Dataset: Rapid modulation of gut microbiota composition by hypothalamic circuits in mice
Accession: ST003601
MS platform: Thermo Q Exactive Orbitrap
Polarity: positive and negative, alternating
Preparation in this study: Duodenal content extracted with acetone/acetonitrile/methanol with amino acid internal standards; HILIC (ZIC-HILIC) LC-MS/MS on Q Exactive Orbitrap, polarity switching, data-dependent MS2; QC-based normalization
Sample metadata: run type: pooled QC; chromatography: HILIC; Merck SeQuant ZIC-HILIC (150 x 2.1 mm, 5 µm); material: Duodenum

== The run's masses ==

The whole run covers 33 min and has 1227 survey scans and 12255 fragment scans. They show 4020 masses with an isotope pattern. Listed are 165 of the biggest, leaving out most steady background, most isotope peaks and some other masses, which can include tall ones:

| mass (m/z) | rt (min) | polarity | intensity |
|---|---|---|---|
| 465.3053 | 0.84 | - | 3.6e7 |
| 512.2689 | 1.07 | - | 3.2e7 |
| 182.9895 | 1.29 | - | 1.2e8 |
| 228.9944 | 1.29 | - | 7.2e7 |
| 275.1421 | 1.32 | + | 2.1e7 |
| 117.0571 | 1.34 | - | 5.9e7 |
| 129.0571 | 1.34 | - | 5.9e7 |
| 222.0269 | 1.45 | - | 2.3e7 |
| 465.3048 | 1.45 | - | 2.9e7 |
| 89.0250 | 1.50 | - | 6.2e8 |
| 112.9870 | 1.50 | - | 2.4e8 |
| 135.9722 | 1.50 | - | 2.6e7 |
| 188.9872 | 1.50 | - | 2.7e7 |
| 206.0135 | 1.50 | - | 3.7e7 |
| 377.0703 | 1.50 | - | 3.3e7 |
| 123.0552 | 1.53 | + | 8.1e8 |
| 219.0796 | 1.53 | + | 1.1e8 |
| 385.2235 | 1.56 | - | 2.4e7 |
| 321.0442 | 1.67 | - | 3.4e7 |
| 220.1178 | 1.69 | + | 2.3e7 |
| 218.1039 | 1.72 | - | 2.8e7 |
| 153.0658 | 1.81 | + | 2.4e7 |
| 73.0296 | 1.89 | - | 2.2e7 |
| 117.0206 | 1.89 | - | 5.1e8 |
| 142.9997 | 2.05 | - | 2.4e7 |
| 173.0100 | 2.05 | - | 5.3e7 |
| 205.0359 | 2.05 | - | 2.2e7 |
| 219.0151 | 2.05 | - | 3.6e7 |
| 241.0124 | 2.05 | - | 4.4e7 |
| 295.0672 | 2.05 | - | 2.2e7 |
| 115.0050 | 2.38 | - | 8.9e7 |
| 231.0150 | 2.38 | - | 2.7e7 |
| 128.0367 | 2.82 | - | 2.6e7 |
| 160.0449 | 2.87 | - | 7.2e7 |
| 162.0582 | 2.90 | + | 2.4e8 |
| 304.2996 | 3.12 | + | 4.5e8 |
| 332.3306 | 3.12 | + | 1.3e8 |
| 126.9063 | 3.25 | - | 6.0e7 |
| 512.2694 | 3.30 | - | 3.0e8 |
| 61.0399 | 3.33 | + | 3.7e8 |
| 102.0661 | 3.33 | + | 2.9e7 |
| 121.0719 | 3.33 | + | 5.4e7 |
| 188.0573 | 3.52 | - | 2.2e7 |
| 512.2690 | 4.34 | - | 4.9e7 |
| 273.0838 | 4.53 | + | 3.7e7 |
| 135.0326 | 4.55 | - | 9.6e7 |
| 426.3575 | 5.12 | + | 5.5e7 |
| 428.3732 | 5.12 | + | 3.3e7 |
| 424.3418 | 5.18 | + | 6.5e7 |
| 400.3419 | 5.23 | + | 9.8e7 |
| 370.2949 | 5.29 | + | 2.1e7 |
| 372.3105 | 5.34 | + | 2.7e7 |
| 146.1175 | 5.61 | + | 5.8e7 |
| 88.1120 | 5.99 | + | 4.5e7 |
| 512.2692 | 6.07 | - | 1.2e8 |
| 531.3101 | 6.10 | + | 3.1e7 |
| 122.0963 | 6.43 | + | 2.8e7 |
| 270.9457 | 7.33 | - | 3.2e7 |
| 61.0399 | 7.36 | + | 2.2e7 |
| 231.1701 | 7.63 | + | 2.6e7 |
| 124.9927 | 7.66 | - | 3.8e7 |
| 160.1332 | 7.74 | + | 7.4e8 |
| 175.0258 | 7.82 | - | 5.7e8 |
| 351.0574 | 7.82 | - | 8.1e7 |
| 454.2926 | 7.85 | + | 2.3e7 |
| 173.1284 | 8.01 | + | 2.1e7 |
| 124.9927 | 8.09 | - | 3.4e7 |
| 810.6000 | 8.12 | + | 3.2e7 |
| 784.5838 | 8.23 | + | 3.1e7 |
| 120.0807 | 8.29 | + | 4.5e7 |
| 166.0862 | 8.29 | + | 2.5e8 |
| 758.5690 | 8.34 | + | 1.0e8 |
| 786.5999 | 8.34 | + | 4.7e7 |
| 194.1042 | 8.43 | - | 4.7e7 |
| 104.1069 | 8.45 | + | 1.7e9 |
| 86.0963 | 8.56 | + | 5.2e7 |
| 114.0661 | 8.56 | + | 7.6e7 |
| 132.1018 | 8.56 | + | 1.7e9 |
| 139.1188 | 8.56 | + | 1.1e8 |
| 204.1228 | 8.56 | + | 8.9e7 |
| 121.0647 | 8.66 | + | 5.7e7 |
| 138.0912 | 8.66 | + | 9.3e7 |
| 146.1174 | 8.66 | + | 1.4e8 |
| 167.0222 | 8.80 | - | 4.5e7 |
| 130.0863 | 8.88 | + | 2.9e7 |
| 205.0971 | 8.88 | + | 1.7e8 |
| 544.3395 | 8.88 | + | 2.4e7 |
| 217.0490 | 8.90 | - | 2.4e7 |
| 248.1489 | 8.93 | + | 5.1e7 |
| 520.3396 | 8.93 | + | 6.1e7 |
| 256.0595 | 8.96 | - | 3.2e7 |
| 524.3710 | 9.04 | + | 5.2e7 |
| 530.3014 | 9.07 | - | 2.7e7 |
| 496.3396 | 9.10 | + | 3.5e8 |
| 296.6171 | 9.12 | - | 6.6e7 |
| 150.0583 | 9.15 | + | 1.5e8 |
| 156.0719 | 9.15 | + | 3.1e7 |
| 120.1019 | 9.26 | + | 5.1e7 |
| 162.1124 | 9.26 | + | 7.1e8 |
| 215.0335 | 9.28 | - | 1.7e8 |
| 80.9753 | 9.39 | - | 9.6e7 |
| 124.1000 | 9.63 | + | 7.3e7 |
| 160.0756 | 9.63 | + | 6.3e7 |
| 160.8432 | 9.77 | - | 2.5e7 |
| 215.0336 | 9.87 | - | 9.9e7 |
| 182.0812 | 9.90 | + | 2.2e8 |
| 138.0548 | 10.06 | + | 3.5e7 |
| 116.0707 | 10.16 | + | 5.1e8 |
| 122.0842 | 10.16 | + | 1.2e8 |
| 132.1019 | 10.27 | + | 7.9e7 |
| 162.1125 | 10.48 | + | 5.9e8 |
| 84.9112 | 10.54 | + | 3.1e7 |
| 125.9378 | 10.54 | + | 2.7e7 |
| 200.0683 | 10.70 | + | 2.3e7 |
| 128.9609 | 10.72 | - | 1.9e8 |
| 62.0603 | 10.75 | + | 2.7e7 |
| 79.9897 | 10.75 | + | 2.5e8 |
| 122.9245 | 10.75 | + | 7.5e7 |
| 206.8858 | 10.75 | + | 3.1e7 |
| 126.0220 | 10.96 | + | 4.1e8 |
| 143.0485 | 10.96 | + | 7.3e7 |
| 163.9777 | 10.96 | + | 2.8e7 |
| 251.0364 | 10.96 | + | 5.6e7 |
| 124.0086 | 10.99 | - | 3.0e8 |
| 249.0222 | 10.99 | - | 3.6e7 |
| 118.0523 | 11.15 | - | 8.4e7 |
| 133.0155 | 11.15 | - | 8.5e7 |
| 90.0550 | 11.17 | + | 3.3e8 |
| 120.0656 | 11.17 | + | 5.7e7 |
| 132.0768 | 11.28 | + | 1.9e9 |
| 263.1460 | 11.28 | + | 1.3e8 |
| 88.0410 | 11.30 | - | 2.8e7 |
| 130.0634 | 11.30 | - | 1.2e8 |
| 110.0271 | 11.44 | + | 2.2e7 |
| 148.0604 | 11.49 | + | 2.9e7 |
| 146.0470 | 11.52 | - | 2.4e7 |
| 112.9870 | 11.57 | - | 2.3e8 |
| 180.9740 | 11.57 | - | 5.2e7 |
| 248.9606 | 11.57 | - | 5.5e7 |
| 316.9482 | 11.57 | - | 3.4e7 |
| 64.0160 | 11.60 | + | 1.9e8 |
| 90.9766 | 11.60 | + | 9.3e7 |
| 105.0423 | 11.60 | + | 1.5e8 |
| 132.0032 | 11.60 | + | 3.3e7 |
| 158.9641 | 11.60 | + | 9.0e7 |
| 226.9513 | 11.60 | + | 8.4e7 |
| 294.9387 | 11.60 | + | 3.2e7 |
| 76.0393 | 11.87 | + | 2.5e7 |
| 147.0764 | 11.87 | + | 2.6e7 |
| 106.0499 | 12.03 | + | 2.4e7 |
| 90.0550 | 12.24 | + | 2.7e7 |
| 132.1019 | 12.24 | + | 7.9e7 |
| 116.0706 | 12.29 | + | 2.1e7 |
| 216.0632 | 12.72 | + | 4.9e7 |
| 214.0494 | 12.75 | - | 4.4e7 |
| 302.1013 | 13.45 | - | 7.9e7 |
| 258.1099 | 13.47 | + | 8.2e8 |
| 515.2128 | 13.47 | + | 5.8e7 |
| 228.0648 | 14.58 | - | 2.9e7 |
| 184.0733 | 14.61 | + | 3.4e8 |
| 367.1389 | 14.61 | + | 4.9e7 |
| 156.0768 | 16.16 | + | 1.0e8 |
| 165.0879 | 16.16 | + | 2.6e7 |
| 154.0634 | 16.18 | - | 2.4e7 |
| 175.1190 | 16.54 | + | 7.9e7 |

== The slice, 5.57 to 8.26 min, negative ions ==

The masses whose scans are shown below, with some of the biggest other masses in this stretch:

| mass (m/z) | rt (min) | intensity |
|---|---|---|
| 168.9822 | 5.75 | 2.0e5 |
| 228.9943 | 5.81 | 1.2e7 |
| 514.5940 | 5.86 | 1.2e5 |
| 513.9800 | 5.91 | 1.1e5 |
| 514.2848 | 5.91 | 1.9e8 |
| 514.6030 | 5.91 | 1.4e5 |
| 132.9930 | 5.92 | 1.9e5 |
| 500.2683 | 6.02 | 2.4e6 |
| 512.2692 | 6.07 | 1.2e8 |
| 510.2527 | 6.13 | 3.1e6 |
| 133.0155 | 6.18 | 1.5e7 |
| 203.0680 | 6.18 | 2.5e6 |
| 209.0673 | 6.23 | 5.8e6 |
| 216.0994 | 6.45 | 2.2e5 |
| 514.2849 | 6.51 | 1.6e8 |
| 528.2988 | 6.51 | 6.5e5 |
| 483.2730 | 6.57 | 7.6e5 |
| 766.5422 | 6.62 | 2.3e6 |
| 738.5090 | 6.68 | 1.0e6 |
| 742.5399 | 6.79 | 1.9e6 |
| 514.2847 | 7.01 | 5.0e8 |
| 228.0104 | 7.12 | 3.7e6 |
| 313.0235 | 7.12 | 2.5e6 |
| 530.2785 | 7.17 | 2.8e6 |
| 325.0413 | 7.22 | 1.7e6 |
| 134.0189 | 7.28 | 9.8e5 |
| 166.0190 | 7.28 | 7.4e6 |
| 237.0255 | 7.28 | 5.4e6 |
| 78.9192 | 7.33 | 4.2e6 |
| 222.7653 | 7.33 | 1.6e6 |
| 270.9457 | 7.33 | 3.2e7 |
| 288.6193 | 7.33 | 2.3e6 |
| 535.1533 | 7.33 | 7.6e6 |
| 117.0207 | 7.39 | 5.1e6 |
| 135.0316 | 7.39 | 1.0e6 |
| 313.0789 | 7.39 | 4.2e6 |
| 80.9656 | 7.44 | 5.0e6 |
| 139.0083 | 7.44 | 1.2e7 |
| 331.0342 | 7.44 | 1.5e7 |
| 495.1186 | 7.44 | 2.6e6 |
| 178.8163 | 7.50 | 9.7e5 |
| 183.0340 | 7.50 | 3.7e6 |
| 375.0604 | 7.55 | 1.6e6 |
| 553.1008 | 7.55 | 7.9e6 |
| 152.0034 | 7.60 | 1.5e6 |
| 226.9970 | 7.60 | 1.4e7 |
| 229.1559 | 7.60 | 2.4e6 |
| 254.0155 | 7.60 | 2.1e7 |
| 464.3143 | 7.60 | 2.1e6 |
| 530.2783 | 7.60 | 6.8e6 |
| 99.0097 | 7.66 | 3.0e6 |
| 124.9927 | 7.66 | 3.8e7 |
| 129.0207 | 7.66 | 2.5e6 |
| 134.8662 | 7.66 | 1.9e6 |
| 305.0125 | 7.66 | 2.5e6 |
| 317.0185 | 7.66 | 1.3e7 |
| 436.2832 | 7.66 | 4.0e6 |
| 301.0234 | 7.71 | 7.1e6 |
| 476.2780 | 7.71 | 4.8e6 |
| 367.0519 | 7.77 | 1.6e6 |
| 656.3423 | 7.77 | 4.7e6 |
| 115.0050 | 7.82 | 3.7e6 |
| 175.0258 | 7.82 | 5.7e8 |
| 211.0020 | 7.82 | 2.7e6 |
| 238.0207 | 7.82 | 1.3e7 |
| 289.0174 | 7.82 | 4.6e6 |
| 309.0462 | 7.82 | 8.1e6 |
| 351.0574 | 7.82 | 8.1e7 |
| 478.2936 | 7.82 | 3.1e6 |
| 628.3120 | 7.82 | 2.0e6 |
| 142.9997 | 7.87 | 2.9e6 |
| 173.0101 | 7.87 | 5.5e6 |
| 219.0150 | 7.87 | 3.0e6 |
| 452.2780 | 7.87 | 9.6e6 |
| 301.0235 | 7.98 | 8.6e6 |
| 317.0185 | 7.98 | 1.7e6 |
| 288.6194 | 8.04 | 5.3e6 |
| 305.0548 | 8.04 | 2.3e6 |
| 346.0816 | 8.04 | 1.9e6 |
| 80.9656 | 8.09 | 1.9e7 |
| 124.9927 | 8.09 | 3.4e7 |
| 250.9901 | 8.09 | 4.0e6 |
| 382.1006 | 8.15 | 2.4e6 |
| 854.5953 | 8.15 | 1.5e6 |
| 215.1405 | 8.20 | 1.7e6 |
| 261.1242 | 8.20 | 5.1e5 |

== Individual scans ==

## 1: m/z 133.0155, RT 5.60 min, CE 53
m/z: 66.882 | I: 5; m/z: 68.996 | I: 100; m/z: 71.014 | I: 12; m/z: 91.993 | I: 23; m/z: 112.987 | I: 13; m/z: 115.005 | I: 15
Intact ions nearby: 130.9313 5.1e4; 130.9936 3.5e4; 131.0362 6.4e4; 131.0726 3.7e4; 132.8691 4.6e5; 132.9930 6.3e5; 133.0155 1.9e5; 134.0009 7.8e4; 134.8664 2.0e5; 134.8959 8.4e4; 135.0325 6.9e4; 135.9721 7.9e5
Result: Best ion formula, uncertain: C5HN4O-. This scan alone may not settle the call. Much of the strong signal is not assigned to this ion. The spectrum may be mixed.

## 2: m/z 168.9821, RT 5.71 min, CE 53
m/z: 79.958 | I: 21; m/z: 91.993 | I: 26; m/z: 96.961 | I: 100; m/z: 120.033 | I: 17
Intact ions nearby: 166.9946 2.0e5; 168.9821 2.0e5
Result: Likely inorganic or metal-containing ion. (p = 0.65)

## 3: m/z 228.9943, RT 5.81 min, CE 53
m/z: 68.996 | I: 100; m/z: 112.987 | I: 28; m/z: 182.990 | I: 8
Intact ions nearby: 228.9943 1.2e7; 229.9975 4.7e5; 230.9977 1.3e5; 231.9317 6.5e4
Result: Best ion formula, uncertain: C4H3F6O4-. (p = 0.84).
Assigned peaks:
- 182.990: C3HF6O2- loss of CH2O2
- 68.996: CF3- loss of C3H3F3O4

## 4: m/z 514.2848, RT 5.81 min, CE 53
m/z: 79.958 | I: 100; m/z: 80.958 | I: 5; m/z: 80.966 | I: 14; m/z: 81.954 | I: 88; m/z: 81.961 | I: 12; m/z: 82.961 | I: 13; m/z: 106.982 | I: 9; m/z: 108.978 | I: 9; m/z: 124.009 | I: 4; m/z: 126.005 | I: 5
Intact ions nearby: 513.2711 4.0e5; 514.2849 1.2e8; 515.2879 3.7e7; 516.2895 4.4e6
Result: Ion C26H44NO7S-, likely [M-H]- of C26H45NO7S; structure open. (p = 0.85). Class: Steroids and steroid derivatives.
Candidates for C26H45NO7S [M-H]-, with the chance of each:
- 7% taurohyocholic acid, CC(CCC(=O)NCCS(=O)(=O)O)C1CCC2C3C(O)C(O)C4CC(O)CCC4(C)C3CCC12C
- 6% Taurocholic acid, CC(CCC(=O)NCCS(=O)(=O)O)C1CCC2C3C(O)CC4CC(O)CCC4(C)C3CC(O)C12C
- 4% CC(CCC(=O)NCCS(=O)(=O)O)C1CCC2C3(O)CCC4CC(O)CCC4(C)C3CC(O)C12C
- 83% none of these
Assigned peaks:
- 126.005: CH4NO6-
- 80.966: HO3S-

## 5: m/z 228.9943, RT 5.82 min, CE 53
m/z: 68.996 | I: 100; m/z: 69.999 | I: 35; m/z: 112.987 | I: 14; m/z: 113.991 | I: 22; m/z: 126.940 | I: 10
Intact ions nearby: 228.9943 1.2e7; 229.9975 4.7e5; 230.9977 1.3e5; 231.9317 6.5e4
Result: Ion formula C4H3F6O4-; adduct and structure open. (p = 0.97). Class: Organooxygen compounds. This scan alone may not settle the call.
Assigned peaks:
- 68.996: CF3- loss of C3H3F3O4

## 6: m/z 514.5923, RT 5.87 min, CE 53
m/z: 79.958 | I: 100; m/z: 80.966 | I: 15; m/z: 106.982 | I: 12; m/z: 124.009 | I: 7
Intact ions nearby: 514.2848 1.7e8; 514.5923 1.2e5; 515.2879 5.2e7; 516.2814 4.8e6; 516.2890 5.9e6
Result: Likely inorganic or metal-containing ion. (p = 0.80) The spectrum may be mixed.

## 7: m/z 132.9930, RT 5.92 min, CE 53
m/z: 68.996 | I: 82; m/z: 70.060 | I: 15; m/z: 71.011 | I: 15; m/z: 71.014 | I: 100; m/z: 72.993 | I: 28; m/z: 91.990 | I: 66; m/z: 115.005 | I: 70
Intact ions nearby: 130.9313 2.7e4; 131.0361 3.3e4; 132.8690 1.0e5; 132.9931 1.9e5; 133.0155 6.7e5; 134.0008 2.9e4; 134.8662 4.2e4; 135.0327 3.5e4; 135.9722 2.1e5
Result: Best ion formula, uncertain: C7HO3-. This scan alone may not settle the call. Much of the strong signal is not assigned to this ion. The spectrum may be mixed.

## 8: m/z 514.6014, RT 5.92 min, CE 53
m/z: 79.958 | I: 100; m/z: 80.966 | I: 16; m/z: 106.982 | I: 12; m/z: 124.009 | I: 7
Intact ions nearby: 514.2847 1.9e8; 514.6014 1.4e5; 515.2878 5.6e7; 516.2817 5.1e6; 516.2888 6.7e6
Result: Likely inorganic or metal-containing ion. (p = 0.80) The spectrum may be mixed.

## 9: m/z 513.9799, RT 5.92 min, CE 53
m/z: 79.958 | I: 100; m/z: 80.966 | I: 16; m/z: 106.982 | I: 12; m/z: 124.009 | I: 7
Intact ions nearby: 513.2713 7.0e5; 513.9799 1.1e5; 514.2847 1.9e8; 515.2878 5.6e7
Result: Likely inorganic or metal-containing ion. (p = 0.80) The spectrum may be mixed.

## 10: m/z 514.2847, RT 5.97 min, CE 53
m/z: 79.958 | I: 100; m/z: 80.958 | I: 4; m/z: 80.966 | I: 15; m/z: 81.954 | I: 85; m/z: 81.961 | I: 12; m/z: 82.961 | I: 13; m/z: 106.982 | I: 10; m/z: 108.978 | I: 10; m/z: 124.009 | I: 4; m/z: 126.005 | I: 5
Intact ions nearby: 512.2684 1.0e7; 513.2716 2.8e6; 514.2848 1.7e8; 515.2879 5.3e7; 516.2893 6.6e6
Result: Ion C26H44NO7S-, likely [M-H]- of C26H45NO7S; structure open. (p = 0.85). Class: Steroids and steroid derivatives.
Candidates for C26H45NO7S [M-H]-, with the chance of each:
- 7% taurohyocholic acid, CC(CCC(=O)NCCS(=O)(=O)O)C1CCC2C3C(O)C(O)C4CC(O)CCC4(C)C3CCC12C
- 6% Taurocholic acid, CC(CCC(=O)NCCS(=O)(=O)O)C1CCC2C3C(O)CC4CC(O)CCC4(C)C3CC(O)C12C
- 4% CC(CCC(=O)NCCS(=O)(=O)O)C1CCC2C3(O)CCC4CC(O)CCC4(C)C3CC(O)C12C
- 83% none of these
Assigned peaks:
- 126.005: CH4NO6-
- 80.966: HO3S-

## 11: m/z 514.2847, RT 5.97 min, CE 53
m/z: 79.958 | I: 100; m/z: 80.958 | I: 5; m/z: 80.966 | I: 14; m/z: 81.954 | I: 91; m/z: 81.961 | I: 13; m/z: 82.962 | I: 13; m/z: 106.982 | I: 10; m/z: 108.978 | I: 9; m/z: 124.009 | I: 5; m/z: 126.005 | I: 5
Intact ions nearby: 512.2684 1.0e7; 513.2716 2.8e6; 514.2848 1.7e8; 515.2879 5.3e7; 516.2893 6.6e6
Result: Likely Taurocholic acid, CC(CCC(=O)NCCS(=O)(=O)O)C1CCC2C3C(O)CC4CC(O)CCC4(C)C3CC(O)C12C or a close isomer (C26H45NO7S, [M-H]-).

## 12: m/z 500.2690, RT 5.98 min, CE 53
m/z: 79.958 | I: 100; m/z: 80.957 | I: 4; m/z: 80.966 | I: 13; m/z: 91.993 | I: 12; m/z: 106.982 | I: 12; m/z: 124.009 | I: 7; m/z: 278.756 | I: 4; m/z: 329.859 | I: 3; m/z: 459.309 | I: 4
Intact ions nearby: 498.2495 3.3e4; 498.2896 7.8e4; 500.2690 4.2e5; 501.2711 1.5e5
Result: Likely CC(CC(=O)NCCS(=O)(=O)O)C1CCC2C3C(O)CC4CC(O)CCC4(C)C3CC(O)C12C or a close isomer (C25H43NO7S, [M-H]-). (p = 0.84). Class: Steroids and steroid derivatives.
Candidates for C25H43NO7S [M-H]-, with the chance of each:
- 16% CC(CC(=O)NCCS(=O)(=O)O)C1CCC2C3C(O)CC4CC(O)CCC4(C)C3CC(O)C12C
- 4% CC(CC(=O)NCCS(=O)(=O)O)C1CCC2C3C(O)C(O)C4CC(O)CCC4(C)C3CCC12C (in silico)
- 3% CC12CCC(O)CC1CC(O)C1C2CC(O)C2(C)C(CCCC(=O)NCCS(=O)(=O)O)CCC12
- 77% none of these
Assigned peaks:
- 80.966: HO3S-

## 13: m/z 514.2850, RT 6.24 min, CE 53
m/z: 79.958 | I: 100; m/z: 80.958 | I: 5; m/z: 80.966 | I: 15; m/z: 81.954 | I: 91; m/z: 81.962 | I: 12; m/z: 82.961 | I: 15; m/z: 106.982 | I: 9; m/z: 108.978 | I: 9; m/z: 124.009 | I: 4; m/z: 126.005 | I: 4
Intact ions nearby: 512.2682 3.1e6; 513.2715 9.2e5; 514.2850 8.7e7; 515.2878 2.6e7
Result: Likely Taurocholic acid, CC(CCC(=O)NCCS(=O)(=O)O)C1CCC2C3C(O)CC4CC(O)CCC4(C)C3CC(O)C12C or a close isomer (C26H45NO7S, [M-H]-). Much of the strong signal is not assigned to this ion.

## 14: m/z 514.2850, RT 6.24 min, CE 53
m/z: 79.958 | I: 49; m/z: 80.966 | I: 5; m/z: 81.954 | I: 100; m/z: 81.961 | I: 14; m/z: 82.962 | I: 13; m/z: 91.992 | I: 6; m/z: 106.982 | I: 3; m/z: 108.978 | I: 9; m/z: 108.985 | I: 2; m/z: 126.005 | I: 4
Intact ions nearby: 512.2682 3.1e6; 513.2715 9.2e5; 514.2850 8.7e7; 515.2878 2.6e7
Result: Best ion formula, uncertain: C26H44NO7S-. Much of the strong signal is not assigned to this ion.

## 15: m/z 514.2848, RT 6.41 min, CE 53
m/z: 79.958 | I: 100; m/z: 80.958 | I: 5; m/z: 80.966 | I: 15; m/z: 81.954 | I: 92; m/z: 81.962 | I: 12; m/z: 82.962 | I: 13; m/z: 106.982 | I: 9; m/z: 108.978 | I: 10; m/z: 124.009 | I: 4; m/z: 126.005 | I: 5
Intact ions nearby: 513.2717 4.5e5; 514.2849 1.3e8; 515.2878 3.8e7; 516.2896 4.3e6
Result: Ion C26H44NO7S-, likely [M-H]- of C26H45NO7S; structure open. (p = 0.85). Class: Steroids and steroid derivatives.
Candidates for C26H45NO7S [M-H]-, with the chance of each:
- 7% taurohyocholic acid, CC(CCC(=O)NCCS(=O)(=O)O)C1CCC2C3C(O)C(O)C4CC(O)CCC4(C)C3CCC12C
- 6% Taurocholic acid, CC(CCC(=O)NCCS(=O)(=O)O)C1CCC2C3C(O)CC4CC(O)CCC4(C)C3CC(O)C12C
- 4% CC(CCC(=O)NCCS(=O)(=O)O)C1CCC2C3(O)CCC4CC(O)CCC4(C)C3CC(O)C12C
- 83% none of these
Assigned peaks:
- 126.005: CH4NO6-
- 80.966: HO3S-

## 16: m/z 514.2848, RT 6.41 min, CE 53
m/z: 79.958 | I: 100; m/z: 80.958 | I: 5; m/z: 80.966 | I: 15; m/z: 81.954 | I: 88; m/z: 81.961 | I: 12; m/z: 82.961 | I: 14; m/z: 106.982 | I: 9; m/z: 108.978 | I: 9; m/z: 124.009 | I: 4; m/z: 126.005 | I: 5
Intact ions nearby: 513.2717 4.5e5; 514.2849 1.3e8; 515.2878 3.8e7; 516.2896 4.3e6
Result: Ion C26H44NO7S-, likely [M-H]- of C26H45NO7S; structure open. (p = 0.85). Class: Steroids and steroid derivatives.
Candidates for C26H45NO7S [M-H]-, with the chance of each:
- 7% taurohyocholic acid, CC(CCC(=O)NCCS(=O)(=O)O)C1CCC2C3C(O)C(O)C4CC(O)CCC4(C)C3CCC12C
- 6% Taurocholic acid, CC(CCC(=O)NCCS(=O)(=O)O)C1CCC2C3C(O)CC4CC(O)CCC4(C)C3CC(O)C12C
- 4% CC(CCC(=O)NCCS(=O)(=O)O)C1CCC2C3(O)CCC4CC(O)CCC4(C)C3CC(O)C12C
- 83% none of these
Assigned peaks:
- 126.005: CH4NO6-
- 80.966: HO3S-

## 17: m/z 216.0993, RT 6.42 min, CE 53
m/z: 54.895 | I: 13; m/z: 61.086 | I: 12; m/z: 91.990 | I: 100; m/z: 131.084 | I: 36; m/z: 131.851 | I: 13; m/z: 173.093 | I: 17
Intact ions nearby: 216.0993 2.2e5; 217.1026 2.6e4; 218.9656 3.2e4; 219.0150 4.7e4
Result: Losses from the precursor: HNCO to 173.093. By mass alone: 173.093 C7H13N2O3-.

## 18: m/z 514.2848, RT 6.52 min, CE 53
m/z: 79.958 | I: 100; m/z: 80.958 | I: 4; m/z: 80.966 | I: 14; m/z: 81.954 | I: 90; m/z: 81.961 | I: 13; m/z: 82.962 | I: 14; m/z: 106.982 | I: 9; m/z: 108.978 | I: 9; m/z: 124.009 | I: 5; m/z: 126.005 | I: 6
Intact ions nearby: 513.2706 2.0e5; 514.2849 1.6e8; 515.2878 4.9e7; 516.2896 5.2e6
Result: Likely Taurocholic acid, CC(CCC(=O)NCCS(=O)(=O)O)C1CCC2C3C(O)CC4CC(O)CCC4(C)C3CC(O)C12C or a close isomer (C26H45NO7S, [M-H]-). Much of the strong signal is not assigned to this ion.

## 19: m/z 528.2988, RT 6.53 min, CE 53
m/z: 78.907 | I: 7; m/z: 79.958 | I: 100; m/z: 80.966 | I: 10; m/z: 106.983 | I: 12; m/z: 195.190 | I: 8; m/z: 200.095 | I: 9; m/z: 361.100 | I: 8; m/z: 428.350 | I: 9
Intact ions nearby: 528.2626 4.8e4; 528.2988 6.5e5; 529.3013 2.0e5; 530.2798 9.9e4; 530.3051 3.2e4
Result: Formula candidates: C27H46NO7S- 0.11.

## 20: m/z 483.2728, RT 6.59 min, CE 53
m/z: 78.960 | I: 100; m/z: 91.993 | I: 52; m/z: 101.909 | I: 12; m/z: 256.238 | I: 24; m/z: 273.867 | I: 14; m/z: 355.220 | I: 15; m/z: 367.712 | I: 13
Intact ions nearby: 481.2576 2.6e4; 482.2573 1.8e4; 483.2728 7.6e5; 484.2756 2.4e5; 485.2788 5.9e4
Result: Ion formula C22H44O9P-; adduct and structure open. This scan alone may not settle the call. Much of the strong signal is not assigned to this ion.

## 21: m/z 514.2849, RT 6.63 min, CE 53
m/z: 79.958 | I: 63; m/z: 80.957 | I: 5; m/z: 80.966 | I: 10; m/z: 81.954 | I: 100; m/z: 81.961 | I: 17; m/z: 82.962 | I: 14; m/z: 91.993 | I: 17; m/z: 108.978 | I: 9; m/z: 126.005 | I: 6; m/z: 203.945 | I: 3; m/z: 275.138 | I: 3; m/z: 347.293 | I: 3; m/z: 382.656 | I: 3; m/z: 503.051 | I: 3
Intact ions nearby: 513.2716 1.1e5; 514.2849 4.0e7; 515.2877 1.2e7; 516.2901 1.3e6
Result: Best ion formula, uncertain: C26H44NO7S-. Much of the strong signal is not assigned to this ion.

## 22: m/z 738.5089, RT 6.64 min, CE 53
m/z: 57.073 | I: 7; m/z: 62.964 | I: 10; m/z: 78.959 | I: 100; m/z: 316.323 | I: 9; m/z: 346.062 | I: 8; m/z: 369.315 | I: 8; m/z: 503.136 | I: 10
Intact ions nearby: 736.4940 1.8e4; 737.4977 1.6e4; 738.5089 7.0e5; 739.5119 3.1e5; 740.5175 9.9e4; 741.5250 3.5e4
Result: Best ion formula, uncertain: C41H73NO8P-. This scan alone may not settle the call. (p = 0.69).
Assigned peaks:
- 316.323: C19H42NO2-
- 78.959: O3P-

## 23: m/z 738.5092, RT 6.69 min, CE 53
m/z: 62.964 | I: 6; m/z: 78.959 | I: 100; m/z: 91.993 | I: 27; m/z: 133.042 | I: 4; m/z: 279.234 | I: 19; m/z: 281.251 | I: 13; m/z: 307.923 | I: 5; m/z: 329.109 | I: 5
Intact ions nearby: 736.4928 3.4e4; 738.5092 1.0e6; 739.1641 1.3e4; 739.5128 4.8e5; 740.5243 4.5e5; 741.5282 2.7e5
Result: Best ion formula, uncertain: C41H73NO8P-. This scan alone may not settle the call. (p = 0.81).
Assigned peaks:
- 279.234: C18H31O2-
- 78.959: O3P-

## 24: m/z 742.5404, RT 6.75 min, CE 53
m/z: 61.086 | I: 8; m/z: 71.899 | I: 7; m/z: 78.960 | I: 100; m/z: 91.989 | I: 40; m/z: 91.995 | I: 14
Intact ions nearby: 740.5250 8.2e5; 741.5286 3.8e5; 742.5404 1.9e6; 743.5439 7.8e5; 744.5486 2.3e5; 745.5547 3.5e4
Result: Best ion formula, uncertain: C41H77NO8P-. This scan alone may not settle the call. (p = 0.76).
Assigned peaks:
- 78.960: O3P-

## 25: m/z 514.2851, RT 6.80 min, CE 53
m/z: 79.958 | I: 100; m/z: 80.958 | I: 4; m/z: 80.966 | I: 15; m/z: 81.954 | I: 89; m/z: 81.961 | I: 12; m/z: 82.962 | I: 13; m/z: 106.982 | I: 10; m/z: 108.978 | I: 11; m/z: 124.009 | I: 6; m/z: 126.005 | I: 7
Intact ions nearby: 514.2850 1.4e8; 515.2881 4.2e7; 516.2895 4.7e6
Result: Ion C26H44NO7S-, likely [M-H]- of C26H45NO7S; structure open. (p = 0.85). Class: Steroids and steroid derivatives.
Candidates for C26H45NO7S [M-H]-, with the chance of each:
- 7% taurohyocholic acid, CC(CCC(=O)NCCS(=O)(=O)O)C1CCC2C3C(O)C(O)C4CC(O)CCC4(C)C3CCC12C
- 6% Taurocholic acid, CC(CCC(=O)NCCS(=O)(=O)O)C1CCC2C3C(O)CC4CC(O)CCC4(C)C3CC(O)C12C
- 4% CC(CCC(=O)NCCS(=O)(=O)O)C1CCC2C3(O)CCC4CC(O)CCC4(C)C3CC(O)C12C
- 83% none of these
Assigned peaks:
- 126.005: CH4NO6-
- 80.966: HO3S-

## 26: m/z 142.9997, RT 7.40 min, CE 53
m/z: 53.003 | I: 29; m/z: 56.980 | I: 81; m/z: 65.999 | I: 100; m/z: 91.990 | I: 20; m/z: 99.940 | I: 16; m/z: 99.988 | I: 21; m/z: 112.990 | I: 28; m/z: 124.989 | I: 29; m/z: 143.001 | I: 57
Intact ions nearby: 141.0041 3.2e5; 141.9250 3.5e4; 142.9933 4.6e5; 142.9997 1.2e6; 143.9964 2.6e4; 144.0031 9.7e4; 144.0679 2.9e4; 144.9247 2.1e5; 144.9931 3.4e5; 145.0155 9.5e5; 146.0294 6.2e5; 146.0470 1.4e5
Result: Losses from the precursor: H2O to 124.989, CH2O to 112.990.

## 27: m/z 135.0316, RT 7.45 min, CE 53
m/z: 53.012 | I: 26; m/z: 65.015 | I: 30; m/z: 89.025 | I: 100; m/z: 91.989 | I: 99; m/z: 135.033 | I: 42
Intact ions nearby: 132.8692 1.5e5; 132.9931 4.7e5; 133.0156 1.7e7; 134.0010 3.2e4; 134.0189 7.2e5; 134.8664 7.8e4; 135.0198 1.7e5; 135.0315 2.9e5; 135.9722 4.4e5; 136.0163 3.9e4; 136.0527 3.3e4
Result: Best ion formula, uncertain: C5H3N4O-.

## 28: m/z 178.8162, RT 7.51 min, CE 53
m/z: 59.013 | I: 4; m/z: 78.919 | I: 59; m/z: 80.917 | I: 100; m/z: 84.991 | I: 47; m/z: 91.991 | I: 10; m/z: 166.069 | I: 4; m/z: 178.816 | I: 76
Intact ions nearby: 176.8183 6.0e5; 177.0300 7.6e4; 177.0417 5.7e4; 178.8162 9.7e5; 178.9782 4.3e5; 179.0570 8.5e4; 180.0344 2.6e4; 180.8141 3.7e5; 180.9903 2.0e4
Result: Likely inorganic or metal-containing ion. (p = 0.80)

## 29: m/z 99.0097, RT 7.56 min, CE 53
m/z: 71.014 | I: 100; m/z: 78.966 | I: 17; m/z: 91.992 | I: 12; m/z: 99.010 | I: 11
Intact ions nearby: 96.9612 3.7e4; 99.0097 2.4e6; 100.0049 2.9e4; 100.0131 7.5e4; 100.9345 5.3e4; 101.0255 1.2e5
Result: Best ion formula, uncertain: C4H3O3-. (p = 0.70).
Assigned peaks:
- 71.014: C3H3O2- loss of CO

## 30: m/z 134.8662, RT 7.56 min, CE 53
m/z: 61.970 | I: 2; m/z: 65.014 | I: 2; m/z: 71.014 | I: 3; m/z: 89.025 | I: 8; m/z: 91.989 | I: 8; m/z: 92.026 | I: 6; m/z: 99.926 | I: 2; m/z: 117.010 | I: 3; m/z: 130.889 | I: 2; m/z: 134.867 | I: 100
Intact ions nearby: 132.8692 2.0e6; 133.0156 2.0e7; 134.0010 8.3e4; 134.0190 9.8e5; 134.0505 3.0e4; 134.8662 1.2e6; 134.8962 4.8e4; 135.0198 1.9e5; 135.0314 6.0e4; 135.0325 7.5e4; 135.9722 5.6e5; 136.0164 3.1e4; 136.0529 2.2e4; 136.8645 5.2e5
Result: No confident match or formula.

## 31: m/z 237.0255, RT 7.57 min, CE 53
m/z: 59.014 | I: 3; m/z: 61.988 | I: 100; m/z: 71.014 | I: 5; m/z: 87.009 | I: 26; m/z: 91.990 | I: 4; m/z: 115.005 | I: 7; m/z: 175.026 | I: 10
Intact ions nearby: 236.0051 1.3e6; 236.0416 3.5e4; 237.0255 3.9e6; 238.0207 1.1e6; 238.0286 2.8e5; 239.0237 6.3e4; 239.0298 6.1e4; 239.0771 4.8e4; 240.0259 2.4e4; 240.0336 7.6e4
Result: Best ion formula, uncertain: C7H9O9-. Another ion of the same compound would help confirm this. Much of the strong signal is not assigned to this ion.

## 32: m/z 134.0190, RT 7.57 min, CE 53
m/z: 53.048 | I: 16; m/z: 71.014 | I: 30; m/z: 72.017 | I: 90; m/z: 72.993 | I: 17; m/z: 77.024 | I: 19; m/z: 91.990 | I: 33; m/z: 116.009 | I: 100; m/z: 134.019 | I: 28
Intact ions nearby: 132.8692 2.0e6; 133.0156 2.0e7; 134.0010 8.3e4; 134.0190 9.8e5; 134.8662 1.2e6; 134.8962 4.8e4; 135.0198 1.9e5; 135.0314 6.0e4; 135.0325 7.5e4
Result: Best ion formula, uncertain: C5HN4O-. What was isolated is the M+1 isotope of that ion.

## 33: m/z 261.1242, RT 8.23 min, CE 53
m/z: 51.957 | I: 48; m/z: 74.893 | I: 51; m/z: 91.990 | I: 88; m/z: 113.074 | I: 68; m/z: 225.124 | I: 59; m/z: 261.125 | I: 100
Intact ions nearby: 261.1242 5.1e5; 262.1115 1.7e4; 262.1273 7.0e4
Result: Best ion formula, uncertain: C14H17N2O3-.

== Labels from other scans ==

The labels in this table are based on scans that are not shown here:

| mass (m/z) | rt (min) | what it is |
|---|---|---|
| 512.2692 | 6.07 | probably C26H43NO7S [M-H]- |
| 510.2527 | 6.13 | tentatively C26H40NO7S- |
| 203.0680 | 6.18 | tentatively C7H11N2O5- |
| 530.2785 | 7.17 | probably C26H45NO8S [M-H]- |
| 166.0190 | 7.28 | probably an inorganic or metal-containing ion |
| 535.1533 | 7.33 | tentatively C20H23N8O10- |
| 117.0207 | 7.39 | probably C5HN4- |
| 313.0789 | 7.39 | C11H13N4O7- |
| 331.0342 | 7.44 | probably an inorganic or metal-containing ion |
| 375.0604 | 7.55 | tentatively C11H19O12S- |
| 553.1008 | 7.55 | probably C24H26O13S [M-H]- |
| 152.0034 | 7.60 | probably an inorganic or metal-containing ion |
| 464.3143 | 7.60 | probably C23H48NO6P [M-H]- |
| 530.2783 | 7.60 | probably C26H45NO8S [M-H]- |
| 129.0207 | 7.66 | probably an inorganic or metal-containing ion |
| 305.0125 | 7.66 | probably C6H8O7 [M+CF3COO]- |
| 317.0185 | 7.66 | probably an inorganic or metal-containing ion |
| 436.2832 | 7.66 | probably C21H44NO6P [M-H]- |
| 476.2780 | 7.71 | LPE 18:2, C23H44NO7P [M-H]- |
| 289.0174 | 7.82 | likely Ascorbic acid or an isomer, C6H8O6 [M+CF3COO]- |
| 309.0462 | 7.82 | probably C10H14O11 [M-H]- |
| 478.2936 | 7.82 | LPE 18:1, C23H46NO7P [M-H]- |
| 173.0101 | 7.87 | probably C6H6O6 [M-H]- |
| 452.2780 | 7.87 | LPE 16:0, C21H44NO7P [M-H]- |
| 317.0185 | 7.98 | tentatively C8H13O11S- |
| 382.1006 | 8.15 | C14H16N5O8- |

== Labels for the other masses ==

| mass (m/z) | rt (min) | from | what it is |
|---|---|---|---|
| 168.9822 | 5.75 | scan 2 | probably an inorganic or metal-containing ion |
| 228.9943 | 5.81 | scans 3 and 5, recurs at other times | tentatively C4H3F6O4- (perhaps background, or a peak's tail) |
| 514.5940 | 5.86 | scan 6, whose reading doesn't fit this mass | unassigned |
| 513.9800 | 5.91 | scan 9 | probably an inorganic or metal-containing ion |
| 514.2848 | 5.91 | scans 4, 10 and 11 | likely Taurocholic acid or an isomer, C26H45NO7S [M-H]- |
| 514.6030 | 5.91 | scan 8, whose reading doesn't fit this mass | unassigned |
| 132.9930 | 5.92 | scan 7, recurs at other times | tentatively C7HO3- (the spectrum may be mixed) (perhaps background, or a peak's tail) |
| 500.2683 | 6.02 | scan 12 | likely CC(CC(=O)NCCS(=O)(=O)O)C1CCC2C3C(O)CC4CC(O)CCC4(C)C3CC(O)C12C or an isomer, C25H43NO7S [M-H]- |
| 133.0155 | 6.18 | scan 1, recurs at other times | tentatively C5HN4O- (the spectrum may be mixed) (perhaps background, or a peak's tail) |
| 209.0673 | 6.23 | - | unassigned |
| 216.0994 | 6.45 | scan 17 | unassigned |
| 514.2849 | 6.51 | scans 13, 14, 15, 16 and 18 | likely Taurocholic acid or an isomer, C26H45NO7S [M-H]- (the spectrum may be mixed) |
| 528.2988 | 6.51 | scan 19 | unassigned |
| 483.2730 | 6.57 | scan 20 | probably C22H44O9P- (the spectrum may be mixed) |
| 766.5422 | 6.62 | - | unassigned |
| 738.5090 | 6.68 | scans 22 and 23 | tentatively C41H73NO8P- |
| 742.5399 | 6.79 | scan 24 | tentatively C41H77NO8P- |
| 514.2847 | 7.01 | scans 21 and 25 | probably C26H45NO7S [M-H]- |
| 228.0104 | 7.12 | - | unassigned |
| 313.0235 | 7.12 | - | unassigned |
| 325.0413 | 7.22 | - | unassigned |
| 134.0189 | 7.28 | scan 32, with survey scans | probably an isotope peak of 133.0155 |
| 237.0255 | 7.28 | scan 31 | tentatively C7H9O9- (the spectrum may be mixed) |
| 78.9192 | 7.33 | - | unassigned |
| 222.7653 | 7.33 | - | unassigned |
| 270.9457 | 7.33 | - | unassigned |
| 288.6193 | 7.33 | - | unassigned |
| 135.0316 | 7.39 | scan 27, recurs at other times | tentatively C5H3N4O- (perhaps background, or a peak's tail) |
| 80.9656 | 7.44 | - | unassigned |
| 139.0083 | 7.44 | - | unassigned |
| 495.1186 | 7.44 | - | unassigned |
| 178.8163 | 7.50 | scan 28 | probably an inorganic or metal-containing ion |
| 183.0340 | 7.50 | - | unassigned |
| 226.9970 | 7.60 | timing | probably [M+Cl]- of the molecule that gives 305.0125 (C6H8O7) |
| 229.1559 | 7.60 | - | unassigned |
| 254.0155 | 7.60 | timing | probably [M+NO3]- of the molecule that gives 305.0125 (C6H8O7) |
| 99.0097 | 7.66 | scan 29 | tentatively C4H3O3- |
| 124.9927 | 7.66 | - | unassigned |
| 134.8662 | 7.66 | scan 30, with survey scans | probably an isotope peak of 132.8691 |
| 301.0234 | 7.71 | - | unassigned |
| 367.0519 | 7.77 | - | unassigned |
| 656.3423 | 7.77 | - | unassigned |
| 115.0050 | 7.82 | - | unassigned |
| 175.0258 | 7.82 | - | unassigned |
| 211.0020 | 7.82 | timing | probably [M+Cl]- of the molecule that gives 289.0174 (likely Ascorbic acid or an isomer) |
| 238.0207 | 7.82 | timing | probably [M+NO3]- of the molecule that gives 289.0174 (likely Ascorbic acid or an isomer) |
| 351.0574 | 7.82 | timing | probably [2M-H]- of the molecule that gives 289.0174 (likely Ascorbic acid or an isomer) |
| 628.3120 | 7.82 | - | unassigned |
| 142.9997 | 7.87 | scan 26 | unassigned |
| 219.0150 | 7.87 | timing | probably [M+HCOO]- of the molecule that gives 173.0101 (C6H6O6) |
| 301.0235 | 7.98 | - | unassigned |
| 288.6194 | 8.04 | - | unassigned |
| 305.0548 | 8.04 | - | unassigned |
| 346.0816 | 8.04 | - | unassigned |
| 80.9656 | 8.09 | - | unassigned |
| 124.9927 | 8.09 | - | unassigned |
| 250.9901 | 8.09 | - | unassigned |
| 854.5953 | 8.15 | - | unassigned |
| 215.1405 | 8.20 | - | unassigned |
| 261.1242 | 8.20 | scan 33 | tentatively C14H17N2O3- |

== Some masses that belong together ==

- At 7.66 min, 3 masses probably come from one molecule, C6H8O7: 305.0125 [M+CF3COO]-, 226.9970 [M+Cl]- and 254.0155 [M+NO3]-.
- At 7.82 min, 4 masses probably come from one molecule, likely Ascorbic acid or an isomer (C6H8O6): 289.0174 [M+CF3COO]-, 211.0020 [M+Cl]-, 238.0207 [M+NO3]- and 351.0574 [2M-H]-.
- At 7.87 min, 2 masses probably come from one molecule, C6H6O6: 173.0101 [M-H]- and 219.0150 [M+HCOO]-.